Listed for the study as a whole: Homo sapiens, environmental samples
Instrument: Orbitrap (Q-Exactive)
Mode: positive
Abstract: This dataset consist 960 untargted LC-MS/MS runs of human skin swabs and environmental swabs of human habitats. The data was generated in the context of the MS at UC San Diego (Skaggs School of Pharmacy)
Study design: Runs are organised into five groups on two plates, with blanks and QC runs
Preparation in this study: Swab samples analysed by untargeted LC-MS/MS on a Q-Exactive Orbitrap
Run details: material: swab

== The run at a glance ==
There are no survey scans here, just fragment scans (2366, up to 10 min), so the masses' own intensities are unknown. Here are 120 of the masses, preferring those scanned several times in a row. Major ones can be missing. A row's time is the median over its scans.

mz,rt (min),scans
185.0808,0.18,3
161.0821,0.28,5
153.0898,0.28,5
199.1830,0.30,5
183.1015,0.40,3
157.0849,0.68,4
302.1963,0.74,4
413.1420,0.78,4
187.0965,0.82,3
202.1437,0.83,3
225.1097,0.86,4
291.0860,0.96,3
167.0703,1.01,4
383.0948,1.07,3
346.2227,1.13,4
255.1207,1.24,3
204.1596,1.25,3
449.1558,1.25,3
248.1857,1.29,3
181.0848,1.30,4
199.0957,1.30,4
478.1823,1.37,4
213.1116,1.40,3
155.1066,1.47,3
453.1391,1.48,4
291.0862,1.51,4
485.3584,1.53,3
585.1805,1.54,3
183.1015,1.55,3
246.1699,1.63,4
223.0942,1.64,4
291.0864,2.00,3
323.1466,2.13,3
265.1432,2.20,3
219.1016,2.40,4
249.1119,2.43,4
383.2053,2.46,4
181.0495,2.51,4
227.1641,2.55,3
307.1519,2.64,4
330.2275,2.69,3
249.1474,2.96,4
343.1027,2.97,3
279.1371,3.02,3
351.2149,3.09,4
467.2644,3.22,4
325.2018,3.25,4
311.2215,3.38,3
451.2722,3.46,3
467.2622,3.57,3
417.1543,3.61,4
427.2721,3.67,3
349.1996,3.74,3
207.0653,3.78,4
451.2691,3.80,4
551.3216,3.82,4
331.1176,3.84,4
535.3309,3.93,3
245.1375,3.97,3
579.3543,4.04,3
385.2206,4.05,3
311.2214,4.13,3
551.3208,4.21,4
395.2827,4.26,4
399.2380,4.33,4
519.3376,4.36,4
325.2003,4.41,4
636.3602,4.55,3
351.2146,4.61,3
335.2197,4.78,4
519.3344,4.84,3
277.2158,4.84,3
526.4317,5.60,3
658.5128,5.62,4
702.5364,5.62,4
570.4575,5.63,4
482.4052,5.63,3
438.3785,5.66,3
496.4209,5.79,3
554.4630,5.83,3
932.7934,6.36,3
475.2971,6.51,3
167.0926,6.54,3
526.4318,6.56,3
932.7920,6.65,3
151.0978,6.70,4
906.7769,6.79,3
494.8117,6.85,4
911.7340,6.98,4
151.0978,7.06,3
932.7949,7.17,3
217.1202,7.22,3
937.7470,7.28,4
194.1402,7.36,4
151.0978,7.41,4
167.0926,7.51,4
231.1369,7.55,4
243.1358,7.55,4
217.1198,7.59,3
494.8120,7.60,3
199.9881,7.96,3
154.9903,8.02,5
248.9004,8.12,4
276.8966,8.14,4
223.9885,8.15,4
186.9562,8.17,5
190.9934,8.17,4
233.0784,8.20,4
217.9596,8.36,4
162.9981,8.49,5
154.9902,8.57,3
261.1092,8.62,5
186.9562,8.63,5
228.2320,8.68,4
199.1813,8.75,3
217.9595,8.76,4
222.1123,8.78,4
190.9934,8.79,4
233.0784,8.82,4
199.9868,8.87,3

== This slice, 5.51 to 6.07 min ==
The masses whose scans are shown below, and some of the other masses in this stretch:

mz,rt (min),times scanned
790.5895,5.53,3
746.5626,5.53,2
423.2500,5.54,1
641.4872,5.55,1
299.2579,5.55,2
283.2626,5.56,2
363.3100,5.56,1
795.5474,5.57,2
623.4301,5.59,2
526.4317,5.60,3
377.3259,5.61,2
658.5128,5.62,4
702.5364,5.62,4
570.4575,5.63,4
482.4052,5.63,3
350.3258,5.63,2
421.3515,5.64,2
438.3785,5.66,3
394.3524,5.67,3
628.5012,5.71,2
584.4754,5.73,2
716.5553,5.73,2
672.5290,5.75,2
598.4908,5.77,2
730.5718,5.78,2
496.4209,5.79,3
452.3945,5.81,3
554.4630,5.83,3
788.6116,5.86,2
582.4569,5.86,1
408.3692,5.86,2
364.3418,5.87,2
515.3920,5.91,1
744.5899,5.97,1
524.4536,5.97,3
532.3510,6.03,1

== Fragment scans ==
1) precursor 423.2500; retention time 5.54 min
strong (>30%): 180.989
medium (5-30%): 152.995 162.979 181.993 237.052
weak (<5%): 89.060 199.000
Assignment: [M+H]+ of C20H39O7P, probably dibutyl 2-dibutoxyphosphorylbutanedioate, CCCCOC(=O)CC(C(=O)OCCCC)P(=O)(OCCCC)OCCCC. Estimated probability 0.75.
Candidates for C20H39O7P [M+H]+, with the chance of each: 0.75 dibutyl 2-dibutoxyphosphorylbutanedioate, CCCCOC(=O)CC(C(=O)OCCCC)P(=O)(OCCCC)OCCCC; 0.25 other
Annotated peaks: m/z 237.052 C8H14O6P+; m/z 199.000 C4H8O7P+; m/z 180.989 C4H6O6P+; m/z 162.979 C4H4O5P+; m/z 152.995 C3H6O5P+; m/z 89.060 C4H9O2+

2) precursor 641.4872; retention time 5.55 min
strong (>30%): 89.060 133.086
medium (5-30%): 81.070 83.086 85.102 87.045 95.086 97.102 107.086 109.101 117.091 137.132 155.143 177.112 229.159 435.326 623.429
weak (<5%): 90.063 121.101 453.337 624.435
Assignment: C33H69O11+; most likely C33H68O11 as [M+H]+. No structure assigned. A better scan would help confirm this. Estimated probability 0.73.
Candidates for C33H68O11 [M+H]+, with the chance of each: 0.24 C13-Alcohol-10-ethoxylate, CCCCCCCCCCCCCOCCOCCOCCOCCOCCOCCOCCOCCOCCOCCO; 0.76 other
Annotated peaks: m/z 229.159 C16H21O+; m/z 177.112 C8H17O4+; m/z 155.143 C10H19O+; m/z 137.132 C10H17+; m/z 133.086 C6H13O3+; m/z 117.091 C6H13O2+; m/z 109.101 C8H13+; m/z 107.086 C8H11+; m/z 97.102 C7H13+; m/z 95.086 C7H11+; m/z 89.060 C4H9O2+; m/z 87.045 C4H7O2+; m/z 85.102 C6H13+; m/z 83.086 C6H11+; m/z 81.070 C6H9+

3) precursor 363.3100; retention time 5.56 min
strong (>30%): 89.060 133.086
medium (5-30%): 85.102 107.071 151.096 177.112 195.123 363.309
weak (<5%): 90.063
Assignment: Tentatively 3,6,9,12-Tetraoxatetracosan-1-ol, CCCCCCCCCCCCOCCOCCOCCOCCO or a related isomer (C20H42O5, [M+H]+). Estimated probability 0.57. Class: Organooxygen compounds.
Candidates for C20H42O5 [M+H]+, with the chance of each: 0.30 3,6,9,12-Tetraoxatetracosan-1-ol, CCCCCCCCCCCCOCCOCCOCCOCCO; 0.03 2-[2-[2-[2-(3-methylundecoxy)ethoxy]ethoxy]ethoxy]ethanol, CCCCCCCCC(C)CCOCCOCCOCCOCCO; 0.67 other
Annotated peaks: m/z 363.309 C20H43O5+ (precursor); m/z 195.123 C8H19O5+; m/z 151.096 C6H15O4+; m/z 107.071 C4H11O3+; m/z 85.102 C6H13+

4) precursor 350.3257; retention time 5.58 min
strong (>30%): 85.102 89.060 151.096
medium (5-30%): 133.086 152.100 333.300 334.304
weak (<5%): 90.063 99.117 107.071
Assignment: Tentatively 2-[2-(2-tridecoxyethoxy)ethoxy]ethanol, CCCCCCCCCCCCCOCCOCCOCCO or a related isomer (C19H40O4, [M+NH4]+). Estimated probability 0.56. Class: Organooxygen compounds.
Annotated peaks: m/z 333.300 C19H41O4+ (NH3 lost); m/z 151.096 C6H15O4+; m/z 107.071 C4H11O3+; m/z 99.117 C7H15+; m/z 85.102 C6H13+

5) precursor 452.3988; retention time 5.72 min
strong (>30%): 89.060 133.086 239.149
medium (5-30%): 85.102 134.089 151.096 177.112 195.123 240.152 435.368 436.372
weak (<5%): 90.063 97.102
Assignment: Fragments with one fitting formula: 89.060 C4H9O2+, 85.102 C6H13+. Often a marker: 89.060 (polyethylene glycol unit); isomers are possible. No confident formula. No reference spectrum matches.

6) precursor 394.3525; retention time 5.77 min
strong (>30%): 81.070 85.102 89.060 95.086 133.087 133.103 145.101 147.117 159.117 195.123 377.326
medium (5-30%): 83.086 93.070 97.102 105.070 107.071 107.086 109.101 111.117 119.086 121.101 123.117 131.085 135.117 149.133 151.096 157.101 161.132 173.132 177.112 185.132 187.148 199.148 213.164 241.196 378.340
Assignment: Best ion formula, uncertain: C21H48NO5+. Estimated probability 0.60.
Candidates for C21H44O5 [M+NH4]+, with the chance of each: 0.20 2-[2-[2-(2-tridecoxyethoxy)ethoxy]ethoxy]ethanol, CCCCCCCCCCCCCOCCOCCOCCOCCO; 0.80 other
Annotated peaks: m/z 377.326 C21H45O5+ (NH3 lost); m/z 195.123 C8H19O5+; m/z 187.148 C14H19+; m/z 173.132 C13H17+; m/z 161.132 C12H17+; m/z 159.117 C12H15+; m/z 151.096 C6H15O4+; m/z 149.133 C11H17+; m/z 147.117 C11H15+; m/z 145.101 C11H13+; m/z 135.117 C10H15+; m/z 131.085 C10H11+; m/z 123.117 C9H15+; m/z 119.086 C9H11+; m/z 111.117 C8H15+; m/z 109.101 C8H13+; m/z 107.086 C8H11+; m/z 107.071 C4H11O3+; m/z 105.070 C8H9+; m/z 97.102 C7H13+; m/z 95.086 C7H11+; m/z 93.070 C7H9+; m/z 85.102 C6H13+; m/z 83.086 C6H11+; m/z 81.070 C6H9+

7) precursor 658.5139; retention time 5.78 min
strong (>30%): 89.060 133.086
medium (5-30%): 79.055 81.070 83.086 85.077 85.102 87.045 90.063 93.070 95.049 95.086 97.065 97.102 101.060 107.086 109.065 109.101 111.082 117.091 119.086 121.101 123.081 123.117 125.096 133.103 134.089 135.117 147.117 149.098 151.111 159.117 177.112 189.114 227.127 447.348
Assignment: This mass peaks at the same time as that of scan 2, and the two masses fit one molecule, C33H68O11, as [M+H]+ there and [M+NH4]+ here. So this ion is probably C33H72NO11+.
Candidates for C33H68O11 [M+NH4]+, with the chance of each: 0.25 C13-Alcohol-10-ethoxylate, CCCCCCCCCCCCCOCCOCCOCCOCCOCCOCCOCCOCCOCCOCCO; 0.03 CC(C)CCCCCCCCCCOCCOCCOCCOCCOCCOCCOCCOCCOCCOCCO; 0.72 other
Annotated peaks: m/z 227.127 C12H19O4+; m/z 177.112 C8H17O4+; m/z 159.117 C12H15+; m/z 151.111 C10H15O+; m/z 147.117 C11H15+; m/z 135.117 C10H15+; m/z 133.086 C6H13O3+; m/z 123.117 C9H15+; m/z 119.086 C9H11+; m/z 117.091 C6H13O2+; m/z 109.101 C8H13+; m/z 109.065 C7H9O+; m/z 107.086 C8H11+; m/z 101.060 C5H9O2+; m/z 97.102 C7H13+; m/z 97.065 C6H9O+; m/z 95.086 C7H11+; m/z 95.049 C6H7O+; m/z 93.070 C7H9+; m/z 89.060 C4H9O2+; m/z 87.045 C4H7O2+; m/z 85.102 C6H13+; m/z 83.086 C6H11+; m/z 81.070 C6H9+

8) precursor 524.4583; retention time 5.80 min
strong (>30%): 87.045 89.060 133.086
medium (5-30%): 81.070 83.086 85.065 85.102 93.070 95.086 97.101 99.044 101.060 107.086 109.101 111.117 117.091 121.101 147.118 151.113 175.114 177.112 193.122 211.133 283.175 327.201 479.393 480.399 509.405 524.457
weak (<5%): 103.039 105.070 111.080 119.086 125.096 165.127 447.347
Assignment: Fragments with one fitting formula: 117.091 C6H13O2+, 111.117 C8H15+, 109.101 C8H13+, 107.086 C8H11+, 101.060 C5H9O2+, 99.044 C5H7O2+, 97.101 C7H13+, 95.086 C7H11+, 93.070 C7H9+, 89.060 C4H9O2+, 87.045 C4H7O2+, 85.102 C6H13+, 85.065 C5H9O+, 83.086 C6H11+, 81.070 C6H9+. Often a marker: 89.060 (polyethylene glycol unit); isomers are possible. No confident formula. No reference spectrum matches.

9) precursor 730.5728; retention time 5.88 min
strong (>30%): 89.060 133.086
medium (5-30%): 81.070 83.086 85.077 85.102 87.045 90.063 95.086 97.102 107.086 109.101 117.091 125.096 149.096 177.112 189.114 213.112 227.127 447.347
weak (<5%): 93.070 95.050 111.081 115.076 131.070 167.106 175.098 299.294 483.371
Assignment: Tentatively CCCCCCCCCCCCCCCOCCOCCOCCOCCOCCOCCOCCOCCOCCOCCOCCO or a related isomer (C37H76O12, [M+NH4]+). Estimated probability 0.51. Class: Organooxygen compounds.
Candidates for C37H76O12 [M+NH4]+, with the chance of each: 0.41 CCCCCCCCCCCCCCCOCCOCCOCCOCCOCCOCCOCCOCCOCCOCCOCCO; 0.59 other
Annotated peaks: m/z 299.294 C19H39O2+; m/z 227.127 C12H19O4+; m/z 213.112 C11H17O4+; m/z 177.112 C8H17O4+; m/z 167.106 C10H15O2+; m/z 133.086 C6H13O3+; m/z 131.070 C6H11O3+; m/z 117.091 C6H13O2+; m/z 115.076 C6H11O2+; m/z 111.081 C7H11O+; m/z 109.101 C8H13+; m/z 107.086 C8H11+; m/z 97.102 C7H13+; m/z 95.086 C7H11+; m/z 95.050 C6H7O+; m/z 93.070 C7H9+; m/z 89.060 C4H9O2+; m/z 87.045 C4H7O2+; m/z 85.102 C6H13+; m/z 83.086 C6H11+; m/z 81.070 C6H9+

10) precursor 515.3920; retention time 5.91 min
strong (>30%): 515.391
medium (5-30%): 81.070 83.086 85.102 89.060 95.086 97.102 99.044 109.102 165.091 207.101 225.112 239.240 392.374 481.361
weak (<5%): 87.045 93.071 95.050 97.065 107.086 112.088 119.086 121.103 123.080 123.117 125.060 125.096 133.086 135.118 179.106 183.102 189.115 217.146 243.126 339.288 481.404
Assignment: C27H56NaO7+; most likely C27H56O7 as [M+Na]+. No structure assigned. Estimated probability 0.93. Class: Organooxygen compounds. Another ion of the same compound would help confirm this.
Annotated peaks: m/z 515.391 C27H56NaO7+ (precursor); m/z 339.288 C19H40NaO3+; m/z 183.102 C10H15O3+; m/z 179.106 C11H15O2+; m/z 165.091 C10H13O2+; m/z 125.060 C7H9O2+; m/z 123.117 C9H15+; m/z 119.086 C9H11+; m/z 109.102 C8H13+; m/z 107.086 C8H11+; m/z 99.044 C5H7O2+; m/z 97.102 C7H13+; m/z 97.065 C6H9O+; m/z 95.086 C7H11+; m/z 95.050 C6H7O+; m/z 85.102 C6H13+; m/z 83.086 C6H11+; m/z 81.070 C6H9+

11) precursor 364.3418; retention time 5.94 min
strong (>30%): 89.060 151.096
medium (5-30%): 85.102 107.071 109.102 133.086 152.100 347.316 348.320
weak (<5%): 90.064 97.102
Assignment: Tentatively 2-[2-(2-tetradecoxyethoxy)ethoxy]ethanol, CCCCCCCCCCCCCCOCCOCCOCCO or a related isomer (C20H42O4, [M+NH4]+). Estimated probability 0.61. Class: Organooxygen compounds.
Annotated peaks: m/z 347.316 C20H43O4+ (NH3 lost); m/z 151.096 C6H15O4+; m/z 109.102 C8H13+; m/z 107.071 C4H11O3+; m/z 97.102 C7H13+; m/z 85.102 C6H13+

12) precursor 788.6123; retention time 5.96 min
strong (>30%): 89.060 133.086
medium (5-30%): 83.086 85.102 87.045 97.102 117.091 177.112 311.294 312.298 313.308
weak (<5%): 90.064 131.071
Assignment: Tentatively CCCCCCCCCCCCCCCCOCCOCCOCCOCCOCCOCCOCCOCCOCCOCCOCCOCCO or a related isomer (C40H82O13, [M+NH4]+). Estimated probability 0.52. Class: Organooxygen compounds.
Candidates for C40H82O13 [M+NH4]+, with the chance of each: 0.38 CCCCCCCCCCCCCCCCOCCOCCOCCOCCOCCOCCOCCOCCOCCOCCOCCOCCO; 0.05 CCCCCCCCC(CCCCCC)COCCOCCOCCOCCOCCOCCOCCOCCOCCOCCOCCOCCO; 0.04 CCCCCCCCCCCCC(CC)COCCOCCOCCOCCOCCOCCOCCOCCOCCOCCOCCOCCO; 0.53 other
Annotated peaks: m/z 311.294 C20H39O2+; m/z 177.112 C8H17O4+; m/z 133.086 C6H13O3+; m/z 131.071 C6H11O3+; m/z 117.091 C6H13O2+; m/z 97.102 C7H13+; m/z 89.060 C4H9O2+; m/z 87.045 C4H7O2+; m/z 85.102 C6H13+; m/z 83.086 C6H11+

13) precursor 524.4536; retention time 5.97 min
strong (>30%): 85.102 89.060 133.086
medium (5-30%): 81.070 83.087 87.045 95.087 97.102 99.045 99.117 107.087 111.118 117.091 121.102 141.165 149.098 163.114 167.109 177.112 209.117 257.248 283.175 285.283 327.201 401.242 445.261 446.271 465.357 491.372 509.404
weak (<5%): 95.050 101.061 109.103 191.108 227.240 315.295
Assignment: C28H62NO7+; most likely C28H58O7 as [M+NH4]+. No structure assigned. Estimated probability 0.89. Class: Organooxygen compounds. A better scan would help confirm this.
Candidates for C28H58O7 [M+NH4]+, with the chance of each: 0.09 CCCCCCCCCCOCC(C)OCC(C)OCC(C)OCC(C)OCC(C)OCC(C)O (in silico); 0.04 CCCCCCCCCCCCCCCCOCCOCCOCCOCCOCCOCCO; 0.03 CCCCCCCCCCCCCOCC(C)OCC(C)OCC(C)OCCOCCOCCO; 0.84 other
Annotated peaks: m/z 283.175 C12H27O7+; m/z 257.248 C16H33O2+; m/z 209.117 C12H17O3+; m/z 117.091 C6H13O2+; m/z 99.117 C7H15+; m/z 97.102 C7H13+; m/z 85.102 C6H13+; m/z 81.070 C6H9+

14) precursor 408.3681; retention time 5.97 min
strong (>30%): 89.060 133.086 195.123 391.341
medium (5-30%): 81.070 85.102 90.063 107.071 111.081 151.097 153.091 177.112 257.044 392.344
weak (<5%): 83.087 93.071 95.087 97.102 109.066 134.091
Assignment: Tentatively 2-[2-[2-(2-tetradecoxyethoxy)ethoxy]ethoxy]ethanol, CCCCCCCCCCCCCCOCCOCCOCCOCCO or a related isomer (C22H46O5, [M+NH4]+). Estimated probability 0.69. Class: Organooxygen compounds.
Annotated peaks: m/z 391.341 C22H47O5+ (NH3 lost); m/z 195.123 C8H19O5+; m/z 153.091 C9H13O2+; m/z 151.097 C6H15O4+; m/z 111.081 C7H11O+; m/z 107.071 C4H11O3+; m/z 85.102 C6H13+; m/z 81.070 C6H9+

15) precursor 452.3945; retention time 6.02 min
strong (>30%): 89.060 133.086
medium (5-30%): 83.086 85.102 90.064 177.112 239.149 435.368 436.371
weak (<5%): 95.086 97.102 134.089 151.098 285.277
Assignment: Tentatively CCCCCCCCCCCCCCOCCOCCOCCOCCOCCO or a related isomer (C24H50O6, [M+NH4]+). Estimated probability 0.54. Class: Organooxygen compounds.
Annotated peaks: m/z 435.368 C24H51O6+ (NH3 lost); m/z 239.149 C10H23O6+; m/z 97.102 C7H13+; m/z 95.086 C7H11+; m/z 85.102 C6H13+; m/z 83.086 C6H11+

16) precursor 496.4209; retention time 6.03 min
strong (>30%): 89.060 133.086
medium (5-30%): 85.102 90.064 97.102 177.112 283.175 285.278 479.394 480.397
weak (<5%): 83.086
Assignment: Tentatively 3,6,9,12,15,18-Hexaoxadotriacontan-1-ol, CCCCCCCCCCCCCCOCCOCCOCCOCCOCCOCCO or a related isomer (C26H54O7, [M+NH4]+). Estimated probability 0.59. Class: Organooxygen compounds.
Annotated peaks: m/z 479.394 C26H55O7+ (NH3 lost); m/z 283.175 C12H27O7+; m/z 97.102 C7H13+; m/z 85.102 C6H13+; m/z 83.086 C6H11+

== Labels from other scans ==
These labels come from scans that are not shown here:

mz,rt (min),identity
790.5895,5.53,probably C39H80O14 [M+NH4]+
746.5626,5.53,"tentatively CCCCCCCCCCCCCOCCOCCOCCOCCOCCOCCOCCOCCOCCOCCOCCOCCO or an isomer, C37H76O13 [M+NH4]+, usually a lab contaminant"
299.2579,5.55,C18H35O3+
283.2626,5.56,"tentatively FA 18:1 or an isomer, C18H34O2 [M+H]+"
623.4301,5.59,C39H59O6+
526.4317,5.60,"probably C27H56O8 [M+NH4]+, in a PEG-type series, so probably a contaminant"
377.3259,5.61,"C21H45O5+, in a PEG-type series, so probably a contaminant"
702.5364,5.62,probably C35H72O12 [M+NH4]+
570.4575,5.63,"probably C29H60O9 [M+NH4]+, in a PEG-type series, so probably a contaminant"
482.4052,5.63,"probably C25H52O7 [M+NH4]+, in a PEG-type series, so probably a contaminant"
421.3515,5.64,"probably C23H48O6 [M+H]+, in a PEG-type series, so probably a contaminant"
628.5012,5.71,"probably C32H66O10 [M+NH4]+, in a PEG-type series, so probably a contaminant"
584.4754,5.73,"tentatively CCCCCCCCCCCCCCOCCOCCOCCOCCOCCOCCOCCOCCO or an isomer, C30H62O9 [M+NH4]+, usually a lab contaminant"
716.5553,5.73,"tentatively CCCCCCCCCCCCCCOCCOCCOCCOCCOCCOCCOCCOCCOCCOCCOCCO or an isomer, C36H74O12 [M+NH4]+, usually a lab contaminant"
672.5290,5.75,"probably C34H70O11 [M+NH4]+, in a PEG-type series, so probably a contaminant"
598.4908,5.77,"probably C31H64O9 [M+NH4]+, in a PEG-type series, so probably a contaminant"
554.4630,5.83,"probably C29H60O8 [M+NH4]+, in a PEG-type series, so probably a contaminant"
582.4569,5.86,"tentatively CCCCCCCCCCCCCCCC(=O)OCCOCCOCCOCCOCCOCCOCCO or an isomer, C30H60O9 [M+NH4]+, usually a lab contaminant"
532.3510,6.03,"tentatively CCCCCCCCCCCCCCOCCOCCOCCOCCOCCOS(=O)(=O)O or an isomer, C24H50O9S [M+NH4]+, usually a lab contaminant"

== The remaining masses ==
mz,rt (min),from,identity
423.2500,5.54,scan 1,"likely dibutyl 2-dibutoxyphosphorylbutanedioate, C20H39O7P [M+H]+, usually a lab contaminant"
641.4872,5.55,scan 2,probably C33H68O11 [M+H]+
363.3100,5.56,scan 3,"tentatively 3,6,9,12-Tetraoxatetracosan-1-ol or an isomer, C20H42O5 [M+H]+, usually a lab contaminant"
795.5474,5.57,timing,probably [M+Na]+ of the molecule that gives 790.5895 (C39H80O14)
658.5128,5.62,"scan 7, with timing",probably [M+NH4]+ of the molecule that gives 641.4872 (C33H68O11)
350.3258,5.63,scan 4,"tentatively 2-[2-(2-tridecoxyethoxy)ethoxy]ethanol or an isomer, C19H40O4 [M+NH4]+, usually a lab contaminant"
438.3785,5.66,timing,"probably [M+NH4]+ of the molecule that gives 421.3515 (C23H48O6), in a PEG-type series, so probably a contaminant"
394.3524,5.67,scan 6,"tentatively C21H48NO5+, in a PEG-type series, so probably a contaminant"
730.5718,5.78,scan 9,"tentatively CCCCCCCCCCCCCCCOCCOCCOCCOCCOCCOCCOCCOCCOCCOCCOCCO or an isomer, C37H76O12 [M+NH4]+, usually a lab contaminant"
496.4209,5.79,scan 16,"tentatively 3,6,9,12,15,18-Hexaoxadotriacontan-1-ol or an isomer, C26H54O7 [M+NH4]+, usually a lab contaminant"
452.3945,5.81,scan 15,"tentatively CCCCCCCCCCCCCCOCCOCCOCCOCCOCCO or an isomer, C24H50O6 [M+NH4]+, usually a lab contaminant"
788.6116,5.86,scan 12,"tentatively CCCCCCCCCCCCCCCCOCCOCCOCCOCCOCCOCCOCCOCCOCCOCCOCCOCCO or an isomer, C40H82O13 [M+NH4]+, usually a lab contaminant"
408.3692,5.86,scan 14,"tentatively 2-[2-[2-(2-tetradecoxyethoxy)ethoxy]ethoxy]ethanol or an isomer, C22H46O5 [M+NH4]+, usually a lab contaminant"
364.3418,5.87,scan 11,"tentatively 2-[2-(2-tetradecoxyethoxy)ethoxy]ethanol or an isomer, C20H42O4 [M+NH4]+, usually a lab contaminant"
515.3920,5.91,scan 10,probably C27H56O7 [M+Na]+
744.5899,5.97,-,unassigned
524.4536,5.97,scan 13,probably C28H58O7 [M+NH4]+

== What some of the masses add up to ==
- At 5.53 min, 2 masses probably come from one molecule, C39H80O14: 790.5895 [M+NH4]+ and 795.5474 [M+Na]+.
- At 5.55 min, 2 masses probably come from one molecule, C33H68O11: 641.4872 [M+H]+ and 658.5128 [M+NH4]+.
- At 5.64 min, 2 masses probably come from one molecule, C23H48O6, in a PEG-type series, so probably a contaminant: 421.3515 [M+H]+ and 438.3785 [M+NH4]+.